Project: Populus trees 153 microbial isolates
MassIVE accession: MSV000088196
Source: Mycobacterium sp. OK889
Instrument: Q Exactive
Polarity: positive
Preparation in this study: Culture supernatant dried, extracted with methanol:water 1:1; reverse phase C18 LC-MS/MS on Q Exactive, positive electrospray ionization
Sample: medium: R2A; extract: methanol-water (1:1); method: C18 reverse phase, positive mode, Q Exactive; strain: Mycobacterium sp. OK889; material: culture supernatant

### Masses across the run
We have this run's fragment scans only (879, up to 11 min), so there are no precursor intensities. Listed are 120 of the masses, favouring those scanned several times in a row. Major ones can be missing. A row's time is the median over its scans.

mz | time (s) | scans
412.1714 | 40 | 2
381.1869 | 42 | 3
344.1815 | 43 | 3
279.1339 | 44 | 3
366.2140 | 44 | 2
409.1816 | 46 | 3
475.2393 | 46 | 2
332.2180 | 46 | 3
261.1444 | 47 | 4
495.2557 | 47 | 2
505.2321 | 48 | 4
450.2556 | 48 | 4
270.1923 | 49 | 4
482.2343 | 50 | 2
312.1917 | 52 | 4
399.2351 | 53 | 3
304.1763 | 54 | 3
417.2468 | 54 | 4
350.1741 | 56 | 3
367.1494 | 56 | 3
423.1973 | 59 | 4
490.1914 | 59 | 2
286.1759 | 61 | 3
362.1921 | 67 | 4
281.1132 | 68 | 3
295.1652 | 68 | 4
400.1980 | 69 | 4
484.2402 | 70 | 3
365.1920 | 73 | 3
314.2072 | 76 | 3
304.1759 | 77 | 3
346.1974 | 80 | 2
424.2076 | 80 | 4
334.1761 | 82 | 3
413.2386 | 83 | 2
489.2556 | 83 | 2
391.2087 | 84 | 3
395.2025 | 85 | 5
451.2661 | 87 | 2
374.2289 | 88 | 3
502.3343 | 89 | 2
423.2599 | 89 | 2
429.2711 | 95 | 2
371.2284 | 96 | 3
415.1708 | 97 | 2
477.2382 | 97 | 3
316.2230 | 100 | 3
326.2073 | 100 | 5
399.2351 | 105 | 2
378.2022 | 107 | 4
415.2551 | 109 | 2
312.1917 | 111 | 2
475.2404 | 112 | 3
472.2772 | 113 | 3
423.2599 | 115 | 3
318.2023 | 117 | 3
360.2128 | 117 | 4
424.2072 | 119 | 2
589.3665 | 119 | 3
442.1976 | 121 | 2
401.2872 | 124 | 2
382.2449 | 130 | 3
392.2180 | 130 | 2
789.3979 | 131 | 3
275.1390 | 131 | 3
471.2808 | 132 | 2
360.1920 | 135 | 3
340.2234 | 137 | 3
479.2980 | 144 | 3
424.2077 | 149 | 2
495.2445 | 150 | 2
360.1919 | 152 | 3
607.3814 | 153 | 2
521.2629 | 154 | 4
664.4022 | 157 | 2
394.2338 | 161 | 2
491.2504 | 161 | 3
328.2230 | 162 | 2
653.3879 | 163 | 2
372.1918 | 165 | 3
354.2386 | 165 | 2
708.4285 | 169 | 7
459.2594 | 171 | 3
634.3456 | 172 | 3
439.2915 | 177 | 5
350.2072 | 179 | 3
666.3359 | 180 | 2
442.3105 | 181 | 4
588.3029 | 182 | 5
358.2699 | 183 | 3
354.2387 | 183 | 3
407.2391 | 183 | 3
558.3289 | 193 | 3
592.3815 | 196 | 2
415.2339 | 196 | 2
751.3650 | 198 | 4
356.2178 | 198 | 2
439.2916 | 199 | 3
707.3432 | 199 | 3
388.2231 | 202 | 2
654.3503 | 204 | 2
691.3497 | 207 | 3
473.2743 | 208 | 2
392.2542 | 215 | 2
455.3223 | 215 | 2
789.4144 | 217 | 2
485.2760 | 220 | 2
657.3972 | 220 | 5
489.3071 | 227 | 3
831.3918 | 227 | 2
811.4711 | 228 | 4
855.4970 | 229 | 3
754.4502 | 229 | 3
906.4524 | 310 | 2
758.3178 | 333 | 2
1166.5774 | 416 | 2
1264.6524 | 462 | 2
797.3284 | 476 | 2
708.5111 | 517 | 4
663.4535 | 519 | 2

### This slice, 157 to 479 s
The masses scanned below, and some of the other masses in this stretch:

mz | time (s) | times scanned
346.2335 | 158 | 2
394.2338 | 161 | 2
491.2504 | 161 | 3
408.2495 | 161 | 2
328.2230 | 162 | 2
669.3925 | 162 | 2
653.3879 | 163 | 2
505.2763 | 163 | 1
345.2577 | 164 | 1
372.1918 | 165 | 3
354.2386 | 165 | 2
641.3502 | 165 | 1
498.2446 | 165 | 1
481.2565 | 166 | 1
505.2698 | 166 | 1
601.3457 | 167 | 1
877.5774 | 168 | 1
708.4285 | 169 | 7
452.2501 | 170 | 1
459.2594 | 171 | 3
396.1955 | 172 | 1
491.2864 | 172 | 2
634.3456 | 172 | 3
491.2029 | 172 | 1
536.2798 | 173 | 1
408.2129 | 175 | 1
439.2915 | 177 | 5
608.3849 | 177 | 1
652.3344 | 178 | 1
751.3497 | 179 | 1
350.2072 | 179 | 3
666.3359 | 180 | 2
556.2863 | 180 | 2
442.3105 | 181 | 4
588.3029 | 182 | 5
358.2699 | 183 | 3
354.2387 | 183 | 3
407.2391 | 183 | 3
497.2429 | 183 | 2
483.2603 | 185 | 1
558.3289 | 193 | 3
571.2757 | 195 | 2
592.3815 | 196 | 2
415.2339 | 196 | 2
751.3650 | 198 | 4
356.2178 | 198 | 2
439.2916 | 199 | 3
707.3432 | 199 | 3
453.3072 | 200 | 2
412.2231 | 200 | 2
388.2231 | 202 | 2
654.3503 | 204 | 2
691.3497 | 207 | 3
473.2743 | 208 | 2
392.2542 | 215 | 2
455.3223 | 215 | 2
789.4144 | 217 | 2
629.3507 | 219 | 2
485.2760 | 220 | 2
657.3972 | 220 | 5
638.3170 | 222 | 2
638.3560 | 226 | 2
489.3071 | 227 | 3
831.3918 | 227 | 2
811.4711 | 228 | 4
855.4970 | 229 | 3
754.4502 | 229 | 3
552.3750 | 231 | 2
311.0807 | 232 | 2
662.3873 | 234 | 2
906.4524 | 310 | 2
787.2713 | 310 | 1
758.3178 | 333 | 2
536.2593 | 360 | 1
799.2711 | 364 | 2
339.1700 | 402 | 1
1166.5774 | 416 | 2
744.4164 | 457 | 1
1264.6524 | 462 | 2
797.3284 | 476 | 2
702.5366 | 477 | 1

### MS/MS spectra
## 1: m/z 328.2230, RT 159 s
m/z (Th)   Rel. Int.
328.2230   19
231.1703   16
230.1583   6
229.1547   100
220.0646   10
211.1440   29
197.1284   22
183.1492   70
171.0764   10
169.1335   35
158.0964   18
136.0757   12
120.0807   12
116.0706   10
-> Ion C16H30N3O4+, likely [M+H]+ of C16H29N3O4; structure open. (p = 0.98). Likely class: Carboxylic acids and derivatives.
Candidates for C16H29N3O4 [M+H]+, with the chance of each:
  19% Diprotin B, CC(C)CC(NC(=O)C1CCCN1C(=O)C(N)C(C)C)C(=O)O
  9% CCC(C)C(NC(=O)C1CCCN1C(=O)C(N)C(C)C)C(=O)O
  72% none of these
Peak assignments:
  116.0706 = C5H10NO2+
  158.0964 = C11H12N+
  169.1335 = C9H17N2O+
  171.0764 = C7H11N2O3+
  183.1492 = C10H19N2O+
  197.1284 = C10H17N2O2+
  211.1440 = C11H19N2O2+
  229.1547 = C11H21N2O3+ loss of C5H9NO
  231.1703 = C11H23N2O3+ loss of C5H7NO
  328.2230 = C16H30N3O4+ (precursor)

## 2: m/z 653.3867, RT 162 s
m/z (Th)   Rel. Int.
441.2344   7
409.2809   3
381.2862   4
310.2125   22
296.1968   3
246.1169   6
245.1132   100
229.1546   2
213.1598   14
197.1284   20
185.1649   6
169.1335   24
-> Tentatively CC(C)CC(NC(=O)C(N)C(C)C)C(=O)N1CCCC1C(=O)NC(C(=O)N1CCCC1C(=O)NC(CCC(=O)O)C(=O)O)C(C)C or a related isomer (C31H52N6O9, [M+H]+). (p = 0.57).
Peak assignments:
  169.1335 = C9H17N2O+
  185.1649 = C10H21N2O+
  197.1284 = C10H17N2O2+
  213.1598 = C11H21N2O2+
  245.1132 = C10H17N2O5+
  310.2125 = C16H28N3O3+
  441.2344 = C20H33N4O7+

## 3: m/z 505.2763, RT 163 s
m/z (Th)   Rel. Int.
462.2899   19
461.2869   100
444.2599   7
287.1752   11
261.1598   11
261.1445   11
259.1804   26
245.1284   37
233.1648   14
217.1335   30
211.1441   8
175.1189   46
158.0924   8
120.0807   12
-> Tentative composition C24H37N6O6+. (p = 0.76).
Peak assignments:
  158.0924 = C6H12N3O2+
  175.1189 = C6H15N4O2+
  211.1441 = C11H19N2O2+
  217.1335 = C13H17N2O+
  233.1648 = C14H21N2O+
  245.1284 = C14H17N2O2+
  259.1804 = C16H23N2O+
  261.1445 = C11H21N2O5+
  261.1598 = C15H21N2O2+
  287.1752 = C17H23N2O2+
  444.2599 = C23H34N5O4+ loss of CH3NO2
  461.2869 = C23H37N6O4+ loss of CO2

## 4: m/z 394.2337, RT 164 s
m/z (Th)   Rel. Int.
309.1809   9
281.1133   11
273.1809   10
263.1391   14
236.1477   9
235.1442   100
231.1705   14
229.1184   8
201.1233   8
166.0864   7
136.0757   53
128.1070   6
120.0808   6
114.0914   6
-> Ion C20H32N3O5+, likely [M+H]+ of C20H31N3O5; structure open. (p = 0.96).
Candidates for C20H31N3O5 [M+H]+, with the chance of each:
  11% Tyr-Val-Leu, CC(C)CC(NC(=O)C(NC(=O)C(N)Cc1ccc(O)cc1)C(C)C)C(=O)O
  7% Tyr-Val-Ile, CCC(C)C(NC(=O)C(NC(=O)C(N)Cc1ccc(O)cc1)C(C)C)C(=O)O
  82% none of these
Peak assignments:
  114.0914 = C6H12NO+
  128.1070 = C7H14NO+
  166.0864 = C9H12NO2+
  201.1233 = C9H17N2O3+
  229.1184 = C10H17N2O4+
  231.1705 = C11H23N2O3+
  235.1442 = C13H19N2O2+
  263.1391 = C14H19N2O3+
  273.1809 = C13H25N2O4+
  281.1133 = C13H17N2O5+
  309.1809 = C16H25N2O4+ loss of C4H7NO

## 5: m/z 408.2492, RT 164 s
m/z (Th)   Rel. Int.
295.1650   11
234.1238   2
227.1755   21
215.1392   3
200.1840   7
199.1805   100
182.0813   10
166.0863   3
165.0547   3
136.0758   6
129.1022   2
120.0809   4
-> Tentatively Ile-Leu-Tyr, CCC(C)C(N)C(=O)NC(CC(C)C)C(=O)NC(Cc1ccc(O)cc1)C(=O)O or a related isomer (C21H33N3O5, [M+H]+). (p = 0.52).
Peak assignments:
  182.0813 = C9H12NO3+
  199.1805 = C11H23N2O+
  227.1755 = C12H23N2O2+
  295.1650 = C15H23N2O4+

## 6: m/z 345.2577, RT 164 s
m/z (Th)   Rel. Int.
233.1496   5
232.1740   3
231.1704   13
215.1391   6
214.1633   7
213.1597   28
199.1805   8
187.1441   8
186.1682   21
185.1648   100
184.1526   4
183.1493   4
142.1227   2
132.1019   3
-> Tentative composition C17H34N3O4+. The selected precursor is its M+1 isotope peak. (p = 0.58)

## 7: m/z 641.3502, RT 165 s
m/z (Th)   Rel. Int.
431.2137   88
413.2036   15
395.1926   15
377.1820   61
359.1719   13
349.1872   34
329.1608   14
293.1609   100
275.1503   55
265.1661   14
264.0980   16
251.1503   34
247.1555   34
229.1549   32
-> Ion C29H49N6O10+, likely [M+H]+ of C29H48N6O10; structure open. A better scan would help confirm this. (p = 0.75).
Peak assignments:
  229.1549 = C11H21N2O3+
  247.1555 = C13H19N4O+
  251.1503 = C12H19N4O2+
  264.0980 = C12H14N3O4+
  265.1661 = C13H21N4O2+
  275.1503 = C14H19N4O2+
  359.1719 = C18H23N4O4+
  413.2036 = C18H29N4O7+
  431.2137 = C18H31N4O8+

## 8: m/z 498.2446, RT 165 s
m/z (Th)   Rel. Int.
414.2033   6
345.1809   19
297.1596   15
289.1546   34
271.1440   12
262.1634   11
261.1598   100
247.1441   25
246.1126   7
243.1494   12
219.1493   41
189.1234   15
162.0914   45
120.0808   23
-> Ion C23H36N3O9+, likely [M+H]+ of C23H35N3O9; structure open. (p = 0.87).
Peak assignments:
  162.0914 = C10H12NO+
  189.1234 = C8H17N2O3+
  219.1493 = C13H19N2O+
  243.1494 = C15H19N2O+
  246.1126 = C14H16NO3+
  247.1441 = C14H19N2O2+
  261.1598 = C15H21N2O2+
  271.1440 = C16H19N2O2+
  289.1546 = C16H21N2O3+
  345.1809 = C19H25N2O4+
  414.2033 = C22H28N3O5+

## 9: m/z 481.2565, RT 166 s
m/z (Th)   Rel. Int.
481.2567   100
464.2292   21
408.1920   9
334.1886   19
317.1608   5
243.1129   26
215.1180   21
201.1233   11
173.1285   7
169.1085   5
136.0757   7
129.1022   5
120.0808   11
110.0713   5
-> Tentative composition C25H33N6O4+. (p = 0.76).
Peak assignments:
  110.0713 = C5H8N3+
  169.1085 = C7H13N4O+
  173.1285 = C8H17N2O2+
  201.1233 = C9H17N2O3+
  215.1180 = C13H15N2O+
  243.1129 = C14H15N2O2+
  317.1608 = C16H21N4O3+
  334.1886 = C16H24N5O3+
  408.1920 = C23H26N3O4+ loss of C2H7N3
  464.2292 = C25H30N5O4+ loss of NH3
  481.2567 = C25H33N6O4+ (precursor)

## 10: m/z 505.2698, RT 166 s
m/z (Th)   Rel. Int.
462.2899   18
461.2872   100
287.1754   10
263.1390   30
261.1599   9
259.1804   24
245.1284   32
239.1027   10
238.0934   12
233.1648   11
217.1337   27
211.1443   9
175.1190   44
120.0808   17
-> No formula scored well. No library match.

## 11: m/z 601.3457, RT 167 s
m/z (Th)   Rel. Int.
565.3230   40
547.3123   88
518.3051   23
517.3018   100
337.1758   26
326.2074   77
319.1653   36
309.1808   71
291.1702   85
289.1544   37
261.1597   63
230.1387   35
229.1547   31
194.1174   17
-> Ion C28H49N4O10+, likely [M+H]+ of C28H48N4O10; structure open. (p = 0.72).
Peak assignments:
  194.1174 = C11H16NO2+
  229.1547 = C11H21N2O3+
  230.1387 = C11H20NO4+
  261.1597 = C15H21N2O2+
  289.1544 = C16H21N2O3+
  291.1702 = C16H23N2O3+
  309.1808 = C16H25N2O4+
  319.1653 = C17H23N2O4+
  326.2074 = C16H28N3O4+
  337.1758 = C17H25N2O5+
  547.3123 = C28H43N4O7+ loss of 3 H2O
  565.3230 = C28H45N4O8+ loss of 2 H2O

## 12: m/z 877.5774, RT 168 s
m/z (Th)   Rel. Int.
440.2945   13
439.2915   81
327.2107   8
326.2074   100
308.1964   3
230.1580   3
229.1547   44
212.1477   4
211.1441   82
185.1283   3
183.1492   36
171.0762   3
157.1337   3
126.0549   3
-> Tentative composition C44H77N8O10+. (p = 0.87).
Peak assignments:
  183.1492 = C10H19N2O+
  211.1441 = C11H19N2O2+
  229.1547 = C11H21N2O3+
  326.2074 = C16H28N3O4+

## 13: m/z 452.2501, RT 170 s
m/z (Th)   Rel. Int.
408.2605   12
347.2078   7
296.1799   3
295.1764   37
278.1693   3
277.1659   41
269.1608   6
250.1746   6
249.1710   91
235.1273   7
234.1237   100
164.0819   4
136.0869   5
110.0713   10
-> Tentative composition C21H34N5O6+. (p = 0.60).
Peak assignments:
  110.0713 = C5H8N3+
  234.1237 = C12H16N3O2+
  249.1710 = C13H21N4O+
  269.1608 = C12H21N4O3+
  295.1764 = C14H23N4O3+
  347.2078 = C18H27N4O3+
  408.2605 = C20H34N5O4+ loss of CO2

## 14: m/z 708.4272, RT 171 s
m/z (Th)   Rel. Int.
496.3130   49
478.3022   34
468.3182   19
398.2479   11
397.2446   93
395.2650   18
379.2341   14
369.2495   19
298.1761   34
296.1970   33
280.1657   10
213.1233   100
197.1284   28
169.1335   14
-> Likely CC(C)C(NC(=O)C(NC(=O)C1CCCN1C(=O)C(N)C(C)O)C(C)C)C(=O)NC(C(=O)N1CCCC1C(=O)N1CCCC1C(=O)O)C(C)C or a close isomer (C34H57N7O9, [M+H]+). (p = 0.80). Likely class: Polypeptides.
Peak assignments:
  169.1335 = C9H17N2O+
  197.1284 = C10H17N2O2+
  213.1233 = C10H17N2O3+
  280.1657 = C14H22N3O3+
  296.1970 = C15H26N3O3+
  298.1761 = C14H24N3O4+
  496.3130 = C24H42N5O6+

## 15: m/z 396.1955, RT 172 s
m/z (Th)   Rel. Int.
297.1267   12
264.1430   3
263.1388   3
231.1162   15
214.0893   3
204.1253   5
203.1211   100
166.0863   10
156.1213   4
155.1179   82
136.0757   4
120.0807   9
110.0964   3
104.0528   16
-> Likely Val-Met-Phe, CSCCC(NC(=O)C(N)C(C)C)C(=O)NC(Cc1ccccc1)C(=O)O or a close isomer (C19H29N3O4S, [M+H]+). (p = 0.72). Likely class: Polypeptides.
Peak assignments:
  104.0528 = C4H10NS+
  155.1179 = C8H15N2O+
  166.0863 = C9H12NO2+
  203.1211 = C9H19N2OS+
  297.1267 = C14H21N2O3S+ loss of C5H9NO

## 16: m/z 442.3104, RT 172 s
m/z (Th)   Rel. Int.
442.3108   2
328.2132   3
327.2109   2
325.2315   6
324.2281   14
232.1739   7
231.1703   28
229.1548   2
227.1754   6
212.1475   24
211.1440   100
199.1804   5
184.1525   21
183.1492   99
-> Formula candidates: C23H44N3O3S+, score 0.20. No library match.

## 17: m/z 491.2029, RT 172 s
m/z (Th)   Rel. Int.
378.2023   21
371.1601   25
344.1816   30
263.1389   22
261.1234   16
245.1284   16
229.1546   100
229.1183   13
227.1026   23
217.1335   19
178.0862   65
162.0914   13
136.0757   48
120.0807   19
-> Ion C24H31N2O9+, likely [M+H]+ of C24H30N2O9; structure open. (p = 0.87).
Peak assignments:
  162.0914 = C10H12NO+
  178.0862 = C10H12NO2+
  217.1335 = C13H17N2O+
  227.1026 = C10H15N2O4+
  229.1183 = C10H17N2O4+
  229.1546 = C11H21N2O3+
  245.1284 = C14H17N2O2+
  261.1234 = C14H17N2O3+
  263.1389 = C14H19N2O3+
  371.1601 = C20H23N2O5+

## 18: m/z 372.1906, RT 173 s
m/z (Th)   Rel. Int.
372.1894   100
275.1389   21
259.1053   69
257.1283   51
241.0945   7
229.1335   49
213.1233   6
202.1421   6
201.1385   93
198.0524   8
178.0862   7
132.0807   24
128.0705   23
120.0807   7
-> Small ions: 132.0807 C9H10N+, 128.0705 C6H10NO2+. No formula scored well. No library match.

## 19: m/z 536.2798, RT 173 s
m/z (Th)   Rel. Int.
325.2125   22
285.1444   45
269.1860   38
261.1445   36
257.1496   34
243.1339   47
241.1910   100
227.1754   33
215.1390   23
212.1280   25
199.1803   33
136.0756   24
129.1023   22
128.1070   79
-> Tentative composition C23H42N3O11+. A better scan would help confirm this. (p = 0.64).
Peak assignments:
  128.1070 = C7H14NO+
  199.1803 = C11H23N2O+
  212.1280 = C11H18NO3+
  215.1390 = C10H19N2O3+
  227.1754 = C12H23N2O2+
  241.1910 = C13H25N2O2+
  243.1339 = C11H19N2O4+
  257.1496 = C12H21N2O4+
  261.1445 = C11H21N2O5+
  269.1860 = C14H25N2O3+
  285.1444 = C13H21N2O5+
  325.2125 = C17H29N2O4+

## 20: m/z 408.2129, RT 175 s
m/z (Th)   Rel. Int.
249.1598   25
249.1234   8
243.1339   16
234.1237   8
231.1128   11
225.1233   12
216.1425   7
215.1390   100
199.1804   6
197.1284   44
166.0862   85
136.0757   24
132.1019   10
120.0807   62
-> Tentatively Glu-Leu-Phe, CC(C)CC(NC(=O)C(N)CCC(=O)O)C(=O)NC(Cc1ccccc1)C(=O)O or a related isomer (C20H29N3O6, [M+H]+). (p = 0.52). Likely class: Polypeptides.
Candidates for C20H29N3O6 [M+H]+, with the chance of each:
  27% Glu-Leu-Phe, CC(C)CC(NC(=O)C(N)CCC(=O)O)C(=O)NC(Cc1ccccc1)C(=O)O
  73% none of these
Peak assignments:
  132.1019 = C6H14NO2+
  166.0862 = C9H12NO2+
  197.1284 = C10H17N2O2+
  199.1804 = C11H23N2O+
  215.1390 = C10H19N2O3+
  225.1233 = C11H17N2O3+
  231.1128 = C13H15N2O2+
  234.1237 = C12H16N3O2+
  243.1339 = C11H19N2O4+
  249.1234 = C13H17N2O3+
  249.1598 = C14H21N2O2+

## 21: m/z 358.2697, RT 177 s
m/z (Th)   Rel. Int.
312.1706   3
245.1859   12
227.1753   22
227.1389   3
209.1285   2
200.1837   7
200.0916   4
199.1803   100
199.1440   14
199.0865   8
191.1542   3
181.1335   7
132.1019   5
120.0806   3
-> Ion C18H36N3O4+, likely [M+H]+ of C18H35N3O4; structure open. (p = 0.96).
Candidates for C18H35N3O4 [M+H]+, with the chance of each:
  17% Leu-leu-leu, CC(C)CC(N)C(=O)NC(CC(C)C)C(=O)NC(CC(C)C)C(=O)O
  3% Ile-Ile-Ile, CCC(C)C(N)C(=O)NC(C(=O)NC(C(=O)O)C(C)CC)C(C)CC
  80% none of these
Peak assignments:
  132.1019 = C6H14NO2+
  181.1335 = C10H17N2O+
  199.1440 = C10H19N2O2+
  199.1803 = C11H23N2O+
  200.0916 = C9H14NO4+
  227.1753 = C12H23N2O2+
  245.1859 = C12H25N2O3+

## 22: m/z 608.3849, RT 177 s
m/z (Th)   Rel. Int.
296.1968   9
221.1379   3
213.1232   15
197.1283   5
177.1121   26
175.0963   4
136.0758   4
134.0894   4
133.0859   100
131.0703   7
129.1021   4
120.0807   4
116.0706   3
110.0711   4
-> [M+NH4]+ of C26H54O14, probably HO-PEG13-OH, OCCOCCOCCOCCOCCOCCOCCOCCOCCOCCOCCOCCOCCO. (p = 0.88). Likely class: Organooxygen compounds.
Candidates for C26H54O14 [M+NH4]+, with the chance of each:
  88% HO-PEG13-OH, OCCOCCOCCOCCOCCOCCOCCOCCOCCOCCOCCOCCOCCO
  12% none of these
Peak assignments:
  131.0703 = C6H11O3+
  133.0859 = C6H13O3+ (*CCOCCOCCO)
  175.0963 = C8H15O4+
  177.1121 = C8H17O4+ (*CCOCCOCCOCCO)

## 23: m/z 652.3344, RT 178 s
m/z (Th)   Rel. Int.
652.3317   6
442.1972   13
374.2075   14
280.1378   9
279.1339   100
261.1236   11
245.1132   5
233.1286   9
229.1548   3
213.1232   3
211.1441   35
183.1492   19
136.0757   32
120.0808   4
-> Tentatively CC(C)CC(N)C(=O)N1CCCC1C(=O)NC(Cc1ccc(O)cc1)C(=O)N1CCCC1C(=O)NC(Cc1ccc(O)cc1)C(=O)O or a related isomer (C34H45N5O8, [M+H]+). (p = 0.51).
Candidates for C34H45N5O8 [M+H]+, with the chance of each:
  24% CC(C)CC(N)C(=O)N1CCCC1C(=O)NC(Cc1ccc(O)cc1)C(=O)N1CCCC1C(=O)NC(Cc1ccc(O)cc1)C(=O)O
  4% CCC(C)C(N)C(=O)N1CCCC1C(=O)NC(Cc1ccc(O)cc1)C(=O)N1CCCC1C(=O)NC(Cc1ccc(O)cc1)C(=O)O (in silico)
  72% none of these
Peak assignments:
  183.1492 = C10H19N2O+
  211.1441 = C11H19N2O2+
  233.1286 = C13H17N2O2+
  245.1132 = C10H17N2O5+
  261.1236 = C14H17N2O3+
  279.1339 = C14H19N2O4+
  374.2075 = C20H28N3O4+
  442.1972 = C23H28N3O6+
  652.3317 = C34H46N5O8+ (precursor)

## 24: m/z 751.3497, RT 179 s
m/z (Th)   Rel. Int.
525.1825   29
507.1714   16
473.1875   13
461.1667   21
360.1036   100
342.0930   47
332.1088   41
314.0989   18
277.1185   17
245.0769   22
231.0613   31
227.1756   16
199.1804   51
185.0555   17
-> Ion C34H51N6O13+, likely [M+H]+ of C34H50N6O13; structure open. (p = 0.89). Likely class: Carboxylic acids and derivatives.
Peak assignments:
  185.0555 = C7H9N2O4+
  199.1804 = C11H23N2O+
  227.1756 = C12H23N2O2+
  231.0613 = C8H11N2O6+
  245.0769 = C9H13N2O6+
  277.1185 = C14H17N2O4+
  314.0989 = C12H16N3O7+
  332.1088 = C12H18N3O8+
  473.1875 = C19H29N4O10+
  507.1714 = C22H27N4O10+
  525.1825 = C22H29N4O11+

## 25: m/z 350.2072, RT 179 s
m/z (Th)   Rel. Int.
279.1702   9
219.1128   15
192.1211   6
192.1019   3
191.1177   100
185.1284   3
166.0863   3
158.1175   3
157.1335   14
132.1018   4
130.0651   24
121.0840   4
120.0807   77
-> Ion C18H28N3O4+, likely [M+H]+ of C18H27N3O4; structure open. (p = 0.96).
Candidates for C18H27N3O4 [M+H]+, with the chance of each:
  16% Ala-Phe-Leu, CC(C)CC(NC(=O)C(Cc1ccccc1)NC(=O)C(C)N)C(=O)O
  12% Ala-Phe-Ile, CCC(C)C(NC(=O)C(Cc1ccccc1)NC(=O)C(C)N)C(=O)O
  72% none of these
Peak assignments:
  130.0651 = C9H8N+
  132.1018 = C6H14NO2+
  157.1335 = C8H17N2O+
  191.1177 = C11H15N2O+
  219.1128 = C12H15N2O2+
  279.1702 = C15H23N2O3+ loss of C3H5NO

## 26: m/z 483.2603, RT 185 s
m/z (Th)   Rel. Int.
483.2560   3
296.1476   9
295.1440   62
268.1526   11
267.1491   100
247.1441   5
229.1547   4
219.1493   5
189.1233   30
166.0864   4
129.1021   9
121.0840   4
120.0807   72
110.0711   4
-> Ion C26H35N4O5+, likely [M+H]+ of C26H34N4O5; structure open. (p = 0.96). Likely class: Polypeptides.
Candidates for C26H34N4O5 [M+H]+, with the chance of each:
  14% CC(NC(=O)C(NC(=O)C(Cc1ccccc1)NC(=O)C(N)Cc1ccccc1)C(C)C)C(=O)O (in silico)
  86% none of these
Peak assignments:
  110.0711 = C5H8N3+
  166.0864 = C9H12NO2+
  189.1233 = C8H17N2O3+
  219.1493 = C13H19N2O+
  247.1441 = C14H19N2O2+
  267.1491 = C17H19N2O+
  295.1440 = C18H19N2O2+
  483.2560 = C26H35N4O5+ (precursor)

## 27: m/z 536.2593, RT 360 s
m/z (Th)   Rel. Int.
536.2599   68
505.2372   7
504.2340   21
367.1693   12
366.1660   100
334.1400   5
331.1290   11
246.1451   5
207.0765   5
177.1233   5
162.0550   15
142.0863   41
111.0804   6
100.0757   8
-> Ion C26H38N3O9+, likely [M+H]+ of C26H37N3O9; structure open. (p = 0.99).
Peak assignments:
  100.0757 = C5H10NO+
  111.0804 = C7H11O+
  142.0863 = C7H12NO2+
  162.0550 = C9H8NO2+
  177.1233 = C7H17N2O3+
  207.0765 = C10H11N2O3+
  246.1451 = C10H20N3O4+
  331.1290 = C17H19N2O5+
  334.1400 = C16H20N3O5+
  366.1660 = C17H24N3O6+
  504.2340 = C25H34N3O8+ loss of CH4O
  536.2599 = C26H38N3O9+ (precursor)

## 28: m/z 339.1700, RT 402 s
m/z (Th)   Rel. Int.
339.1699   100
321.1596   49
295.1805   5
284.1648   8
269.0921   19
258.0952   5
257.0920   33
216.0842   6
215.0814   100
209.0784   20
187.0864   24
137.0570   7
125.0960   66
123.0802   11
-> Ion formula C20H23N2O3+; adduct and structure open. (p = 0.97).
Peak assignments:
  123.0802 = C8H11O+
  125.0960 = C8H13O+
  187.0864 = C11H11N2O+
  215.0814 = C12H11N2O2+
  257.0920 = C14H13N2O3+ loss of C6H10
  269.0921 = C15H13N2O3+ loss of C5H10
  284.1648 = C18H22NO2+ loss of C2HNO
  295.1805 = C19H23N2O+ loss of CO2
  321.1596 = C20H21N2O2+ loss of H2O
  339.1699 = C20H23N2O3+ (precursor)

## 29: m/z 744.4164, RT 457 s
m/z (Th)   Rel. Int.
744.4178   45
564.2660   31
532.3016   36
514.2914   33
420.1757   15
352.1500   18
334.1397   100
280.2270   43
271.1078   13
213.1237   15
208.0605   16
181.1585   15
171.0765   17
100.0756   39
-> Ion C38H58N5O10+, likely [M+H]+ of C38H57N5O10; structure open. (p = 0.97).
Candidates for C38H57N5O10 [M+H]+, with the chance of each:
  10% CCCCCCCCCC=CC(=O)N(O)CCCCC(NC(=O)C1COC(c2ccccc2O)=N1)C(=O)OC(C)CC(=O)NC1CCCCN(O)C1=O (in silico)
  90% none of these
Peak assignments:
  100.0756 = C5H10NO+
  171.0765 = C7H11N2O3+
  181.1585 = C12H21O+
  208.0605 = C10H10NO4+
  213.1237 = C10H17N2O3+
  271.1078 = C15H15N2O3+
  280.2270 = C17H30NO2+
  334.1397 = C16H20N3O5+
  352.1500 = C16H22N3O6+
  420.1757 = C20H26N3O7+
  514.2914 = C28H40N3O6+
  532.3016 = C28H42N3O7+
  564.2660 = C26H38N5O9+
  744.4178 = C38H58N5O10+ (precursor)

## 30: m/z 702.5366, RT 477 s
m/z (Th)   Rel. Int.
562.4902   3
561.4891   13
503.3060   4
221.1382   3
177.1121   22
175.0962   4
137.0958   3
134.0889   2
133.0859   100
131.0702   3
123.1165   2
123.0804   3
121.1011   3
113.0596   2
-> Ion C35H76NO12+, likely [M+NH4]+ of C35H72O12; structure open. (p = 0.93). Likely class: Organooxygen compounds.
Candidates for C35H72O12 [M+NH4]+, with the chance of each:
  26% CCCCCCCCCCCCCOCCOCCOCCOCCOCCOCCOCCOCCOCCOCCOCCO
  11% CC(C)CCCCCCCCCCOCCOCCOCCOCCOCCOCCOCCOCCOCCOCCOCCO
  63% none of these
Peak assignments:
  133.0859 = C6H13O3+
  177.1121 = C8H17O4+
  503.3060 = C22H47O12+

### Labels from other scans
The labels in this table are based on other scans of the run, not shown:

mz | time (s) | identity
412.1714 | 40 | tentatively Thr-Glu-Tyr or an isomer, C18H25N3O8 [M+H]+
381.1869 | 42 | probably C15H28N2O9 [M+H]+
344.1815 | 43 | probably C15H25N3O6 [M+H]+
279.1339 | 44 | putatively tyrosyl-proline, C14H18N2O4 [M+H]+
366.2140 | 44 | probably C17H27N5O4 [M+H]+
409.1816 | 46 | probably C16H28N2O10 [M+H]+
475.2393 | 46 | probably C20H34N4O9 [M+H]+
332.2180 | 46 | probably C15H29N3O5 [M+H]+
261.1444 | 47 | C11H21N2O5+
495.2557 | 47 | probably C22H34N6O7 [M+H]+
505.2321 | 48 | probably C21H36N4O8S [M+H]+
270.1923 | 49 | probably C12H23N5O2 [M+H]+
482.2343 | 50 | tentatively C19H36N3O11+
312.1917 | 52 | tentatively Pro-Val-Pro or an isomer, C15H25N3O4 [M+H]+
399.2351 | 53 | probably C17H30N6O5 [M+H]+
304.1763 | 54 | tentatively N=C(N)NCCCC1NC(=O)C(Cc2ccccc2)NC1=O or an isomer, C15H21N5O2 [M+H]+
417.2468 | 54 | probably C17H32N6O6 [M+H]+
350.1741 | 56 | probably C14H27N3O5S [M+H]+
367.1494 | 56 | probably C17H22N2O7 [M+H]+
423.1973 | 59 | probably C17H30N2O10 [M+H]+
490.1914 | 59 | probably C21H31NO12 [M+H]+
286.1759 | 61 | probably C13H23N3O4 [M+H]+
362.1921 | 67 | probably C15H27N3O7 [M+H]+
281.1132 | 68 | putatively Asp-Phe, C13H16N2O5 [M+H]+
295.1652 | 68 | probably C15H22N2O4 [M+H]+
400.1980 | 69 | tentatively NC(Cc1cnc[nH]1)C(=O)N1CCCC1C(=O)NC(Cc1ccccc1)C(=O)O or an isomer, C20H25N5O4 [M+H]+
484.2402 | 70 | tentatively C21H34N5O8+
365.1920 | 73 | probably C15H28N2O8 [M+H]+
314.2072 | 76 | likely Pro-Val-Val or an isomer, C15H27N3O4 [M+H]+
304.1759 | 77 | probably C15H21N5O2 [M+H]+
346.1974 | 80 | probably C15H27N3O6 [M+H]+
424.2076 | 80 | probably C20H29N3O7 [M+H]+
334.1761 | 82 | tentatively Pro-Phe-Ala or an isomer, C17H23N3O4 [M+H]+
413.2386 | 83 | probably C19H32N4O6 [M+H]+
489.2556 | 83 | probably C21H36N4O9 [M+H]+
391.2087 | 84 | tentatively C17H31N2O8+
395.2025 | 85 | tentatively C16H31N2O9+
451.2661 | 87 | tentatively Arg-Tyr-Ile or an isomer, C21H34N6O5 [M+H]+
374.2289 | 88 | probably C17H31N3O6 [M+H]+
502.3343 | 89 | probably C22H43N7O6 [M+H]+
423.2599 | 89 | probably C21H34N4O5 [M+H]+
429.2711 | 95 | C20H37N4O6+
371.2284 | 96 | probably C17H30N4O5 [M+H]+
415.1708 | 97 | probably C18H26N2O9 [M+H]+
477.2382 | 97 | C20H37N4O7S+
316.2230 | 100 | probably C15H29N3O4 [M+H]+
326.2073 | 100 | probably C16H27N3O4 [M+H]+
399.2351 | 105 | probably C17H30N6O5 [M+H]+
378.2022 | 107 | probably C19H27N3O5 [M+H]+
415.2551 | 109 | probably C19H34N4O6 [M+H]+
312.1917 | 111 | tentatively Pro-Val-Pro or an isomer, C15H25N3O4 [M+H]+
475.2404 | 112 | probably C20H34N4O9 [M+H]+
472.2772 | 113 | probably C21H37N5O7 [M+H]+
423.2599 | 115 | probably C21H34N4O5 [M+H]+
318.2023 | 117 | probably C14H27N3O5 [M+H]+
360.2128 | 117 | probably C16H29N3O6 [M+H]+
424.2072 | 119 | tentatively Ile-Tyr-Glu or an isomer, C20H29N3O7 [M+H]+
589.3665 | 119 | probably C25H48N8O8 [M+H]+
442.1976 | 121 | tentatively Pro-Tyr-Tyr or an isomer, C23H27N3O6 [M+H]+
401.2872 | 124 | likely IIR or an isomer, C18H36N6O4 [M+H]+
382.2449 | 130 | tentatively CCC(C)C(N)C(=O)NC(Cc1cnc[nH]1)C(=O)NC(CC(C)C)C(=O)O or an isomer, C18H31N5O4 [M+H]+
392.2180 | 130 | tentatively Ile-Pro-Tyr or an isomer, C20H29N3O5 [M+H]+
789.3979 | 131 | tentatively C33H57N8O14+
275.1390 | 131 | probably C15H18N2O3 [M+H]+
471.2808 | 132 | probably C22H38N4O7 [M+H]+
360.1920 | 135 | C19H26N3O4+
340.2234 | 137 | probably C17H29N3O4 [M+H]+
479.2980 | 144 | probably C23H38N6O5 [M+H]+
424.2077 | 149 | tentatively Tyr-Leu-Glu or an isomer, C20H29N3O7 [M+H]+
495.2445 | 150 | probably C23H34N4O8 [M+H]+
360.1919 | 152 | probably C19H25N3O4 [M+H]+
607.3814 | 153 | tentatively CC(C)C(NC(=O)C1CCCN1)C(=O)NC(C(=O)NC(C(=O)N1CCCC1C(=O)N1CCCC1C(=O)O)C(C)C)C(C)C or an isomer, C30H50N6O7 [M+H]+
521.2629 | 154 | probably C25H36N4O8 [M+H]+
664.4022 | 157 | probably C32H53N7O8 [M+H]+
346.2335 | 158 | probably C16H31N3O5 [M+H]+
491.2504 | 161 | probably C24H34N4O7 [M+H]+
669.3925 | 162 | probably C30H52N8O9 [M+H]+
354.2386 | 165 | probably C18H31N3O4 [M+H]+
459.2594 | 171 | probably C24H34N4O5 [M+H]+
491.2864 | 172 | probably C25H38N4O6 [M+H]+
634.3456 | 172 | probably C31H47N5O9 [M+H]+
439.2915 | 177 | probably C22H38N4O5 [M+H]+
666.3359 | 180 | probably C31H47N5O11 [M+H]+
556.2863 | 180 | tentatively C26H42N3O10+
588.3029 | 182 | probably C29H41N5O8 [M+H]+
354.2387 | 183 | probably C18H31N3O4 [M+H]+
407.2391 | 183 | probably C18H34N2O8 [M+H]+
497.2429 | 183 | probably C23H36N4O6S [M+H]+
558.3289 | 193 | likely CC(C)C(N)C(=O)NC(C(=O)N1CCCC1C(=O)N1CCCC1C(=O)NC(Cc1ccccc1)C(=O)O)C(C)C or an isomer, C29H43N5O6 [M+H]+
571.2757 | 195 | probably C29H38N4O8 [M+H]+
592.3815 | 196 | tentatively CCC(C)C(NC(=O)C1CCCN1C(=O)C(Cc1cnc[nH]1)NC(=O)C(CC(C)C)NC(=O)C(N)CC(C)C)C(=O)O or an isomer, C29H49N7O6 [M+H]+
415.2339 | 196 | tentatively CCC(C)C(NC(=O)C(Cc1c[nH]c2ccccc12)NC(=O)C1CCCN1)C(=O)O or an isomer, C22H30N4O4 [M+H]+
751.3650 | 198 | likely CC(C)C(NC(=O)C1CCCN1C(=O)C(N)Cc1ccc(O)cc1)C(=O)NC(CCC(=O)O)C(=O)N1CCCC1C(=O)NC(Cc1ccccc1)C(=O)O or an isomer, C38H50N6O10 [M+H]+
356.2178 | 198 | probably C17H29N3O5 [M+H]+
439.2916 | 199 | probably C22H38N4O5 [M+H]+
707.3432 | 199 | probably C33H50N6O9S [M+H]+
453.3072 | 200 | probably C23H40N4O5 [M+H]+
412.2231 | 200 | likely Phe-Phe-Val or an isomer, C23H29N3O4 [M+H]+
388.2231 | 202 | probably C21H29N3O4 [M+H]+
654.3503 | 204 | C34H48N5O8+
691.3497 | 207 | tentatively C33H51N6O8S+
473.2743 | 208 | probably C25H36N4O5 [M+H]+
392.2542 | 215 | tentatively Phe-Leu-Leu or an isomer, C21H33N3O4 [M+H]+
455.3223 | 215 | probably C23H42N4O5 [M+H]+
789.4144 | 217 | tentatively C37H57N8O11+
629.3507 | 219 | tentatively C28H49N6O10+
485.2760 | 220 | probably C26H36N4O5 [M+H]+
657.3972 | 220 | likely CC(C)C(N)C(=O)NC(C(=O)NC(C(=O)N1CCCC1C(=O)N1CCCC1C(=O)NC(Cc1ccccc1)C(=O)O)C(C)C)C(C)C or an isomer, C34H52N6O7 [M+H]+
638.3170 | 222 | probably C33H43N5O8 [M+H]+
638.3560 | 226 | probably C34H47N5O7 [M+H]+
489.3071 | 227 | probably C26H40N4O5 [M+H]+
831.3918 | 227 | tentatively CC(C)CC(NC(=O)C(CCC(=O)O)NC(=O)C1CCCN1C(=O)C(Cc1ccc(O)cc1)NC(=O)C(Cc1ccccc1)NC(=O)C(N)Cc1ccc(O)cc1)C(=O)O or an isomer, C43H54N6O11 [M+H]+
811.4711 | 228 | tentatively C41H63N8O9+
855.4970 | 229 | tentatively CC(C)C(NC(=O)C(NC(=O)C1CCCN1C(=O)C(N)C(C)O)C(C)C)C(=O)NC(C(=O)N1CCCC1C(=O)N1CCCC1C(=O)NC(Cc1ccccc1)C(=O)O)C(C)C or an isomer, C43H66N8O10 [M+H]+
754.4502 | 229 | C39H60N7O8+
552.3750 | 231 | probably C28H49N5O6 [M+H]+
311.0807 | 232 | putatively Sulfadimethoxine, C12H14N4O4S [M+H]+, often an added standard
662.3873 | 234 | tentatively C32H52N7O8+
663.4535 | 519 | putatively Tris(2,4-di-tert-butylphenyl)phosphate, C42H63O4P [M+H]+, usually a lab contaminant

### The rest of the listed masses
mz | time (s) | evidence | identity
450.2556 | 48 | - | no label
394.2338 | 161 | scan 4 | probably C20H31N3O5 [M+H]+
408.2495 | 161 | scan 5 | tentatively Ile-Leu-Tyr or an isomer, C21H33N3O5 [M+H]+
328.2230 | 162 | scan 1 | probably C16H29N3O4 [M+H]+
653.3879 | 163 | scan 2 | tentatively CC(C)CC(NC(=O)C(N)C(C)C)C(=O)N1CCCC1C(=O)NC(C(=O)N1CCCC1C(=O)NC(CCC(=O)O)C(=O)O)C(C)C or an isomer, C31H52N6O9 [M+H]+
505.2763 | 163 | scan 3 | tentatively C24H37N6O6+
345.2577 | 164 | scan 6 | perhaps an isotope peak of C17H34N3O4+
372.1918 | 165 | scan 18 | no label
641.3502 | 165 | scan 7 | probably C29H48N6O10 [M+H]+
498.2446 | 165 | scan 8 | probably C23H35N3O9 [M+H]+
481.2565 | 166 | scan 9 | tentatively C25H33N6O4+
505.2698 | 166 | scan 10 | no label
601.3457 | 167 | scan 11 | probably C28H48N4O10 [M+H]+
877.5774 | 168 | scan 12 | tentatively C44H77N8O10+
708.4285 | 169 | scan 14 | likely CC(C)C(NC(=O)C(NC(=O)C1CCCN1C(=O)C(N)C(C)O)C(C)C)C(=O)NC(C(=O)N1CCCC1C(=O)N1CCCC1C(=O)O)C(C)C or an isomer, C34H57N7O9 [M+H]+
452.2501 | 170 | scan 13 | tentatively C21H34N5O6+
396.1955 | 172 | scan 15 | likely Val-Met-Phe or an isomer, C19H29N3O4S [M+H]+
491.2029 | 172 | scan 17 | probably C24H30N2O9 [M+H]+
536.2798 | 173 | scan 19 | tentatively C23H42N3O11+
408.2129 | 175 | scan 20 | tentatively Glu-Leu-Phe or an isomer, C20H29N3O6 [M+H]+
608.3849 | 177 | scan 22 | likely HO-PEG13-OH, C26H54O14 [M+NH4]+, usually a lab contaminant
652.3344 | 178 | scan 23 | tentatively CC(C)CC(N)C(=O)N1CCCC1C(=O)NC(Cc1ccc(O)cc1)C(=O)N1CCCC1C(=O)NC(Cc1ccc(O)cc1)C(=O)O or an isomer, C34H45N5O8 [M+H]+
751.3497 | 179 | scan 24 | probably C34H50N6O13 [M+H]+
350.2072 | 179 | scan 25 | probably C18H27N3O4 [M+H]+
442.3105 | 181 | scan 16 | no label
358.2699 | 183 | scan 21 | probably C18H35N3O4 [M+H]+
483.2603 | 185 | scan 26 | probably C26H34N4O5 [M+H]+
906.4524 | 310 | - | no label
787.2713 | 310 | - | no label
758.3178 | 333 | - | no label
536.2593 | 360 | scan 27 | probably C26H37N3O9 [M+H]+
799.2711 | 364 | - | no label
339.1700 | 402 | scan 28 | C20H23N2O3+
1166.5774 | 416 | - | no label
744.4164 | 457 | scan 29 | probably C38H57N5O10 [M+H]+
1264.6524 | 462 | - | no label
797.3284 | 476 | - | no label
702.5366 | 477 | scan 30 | probably C35H72O12 [M+NH4]+
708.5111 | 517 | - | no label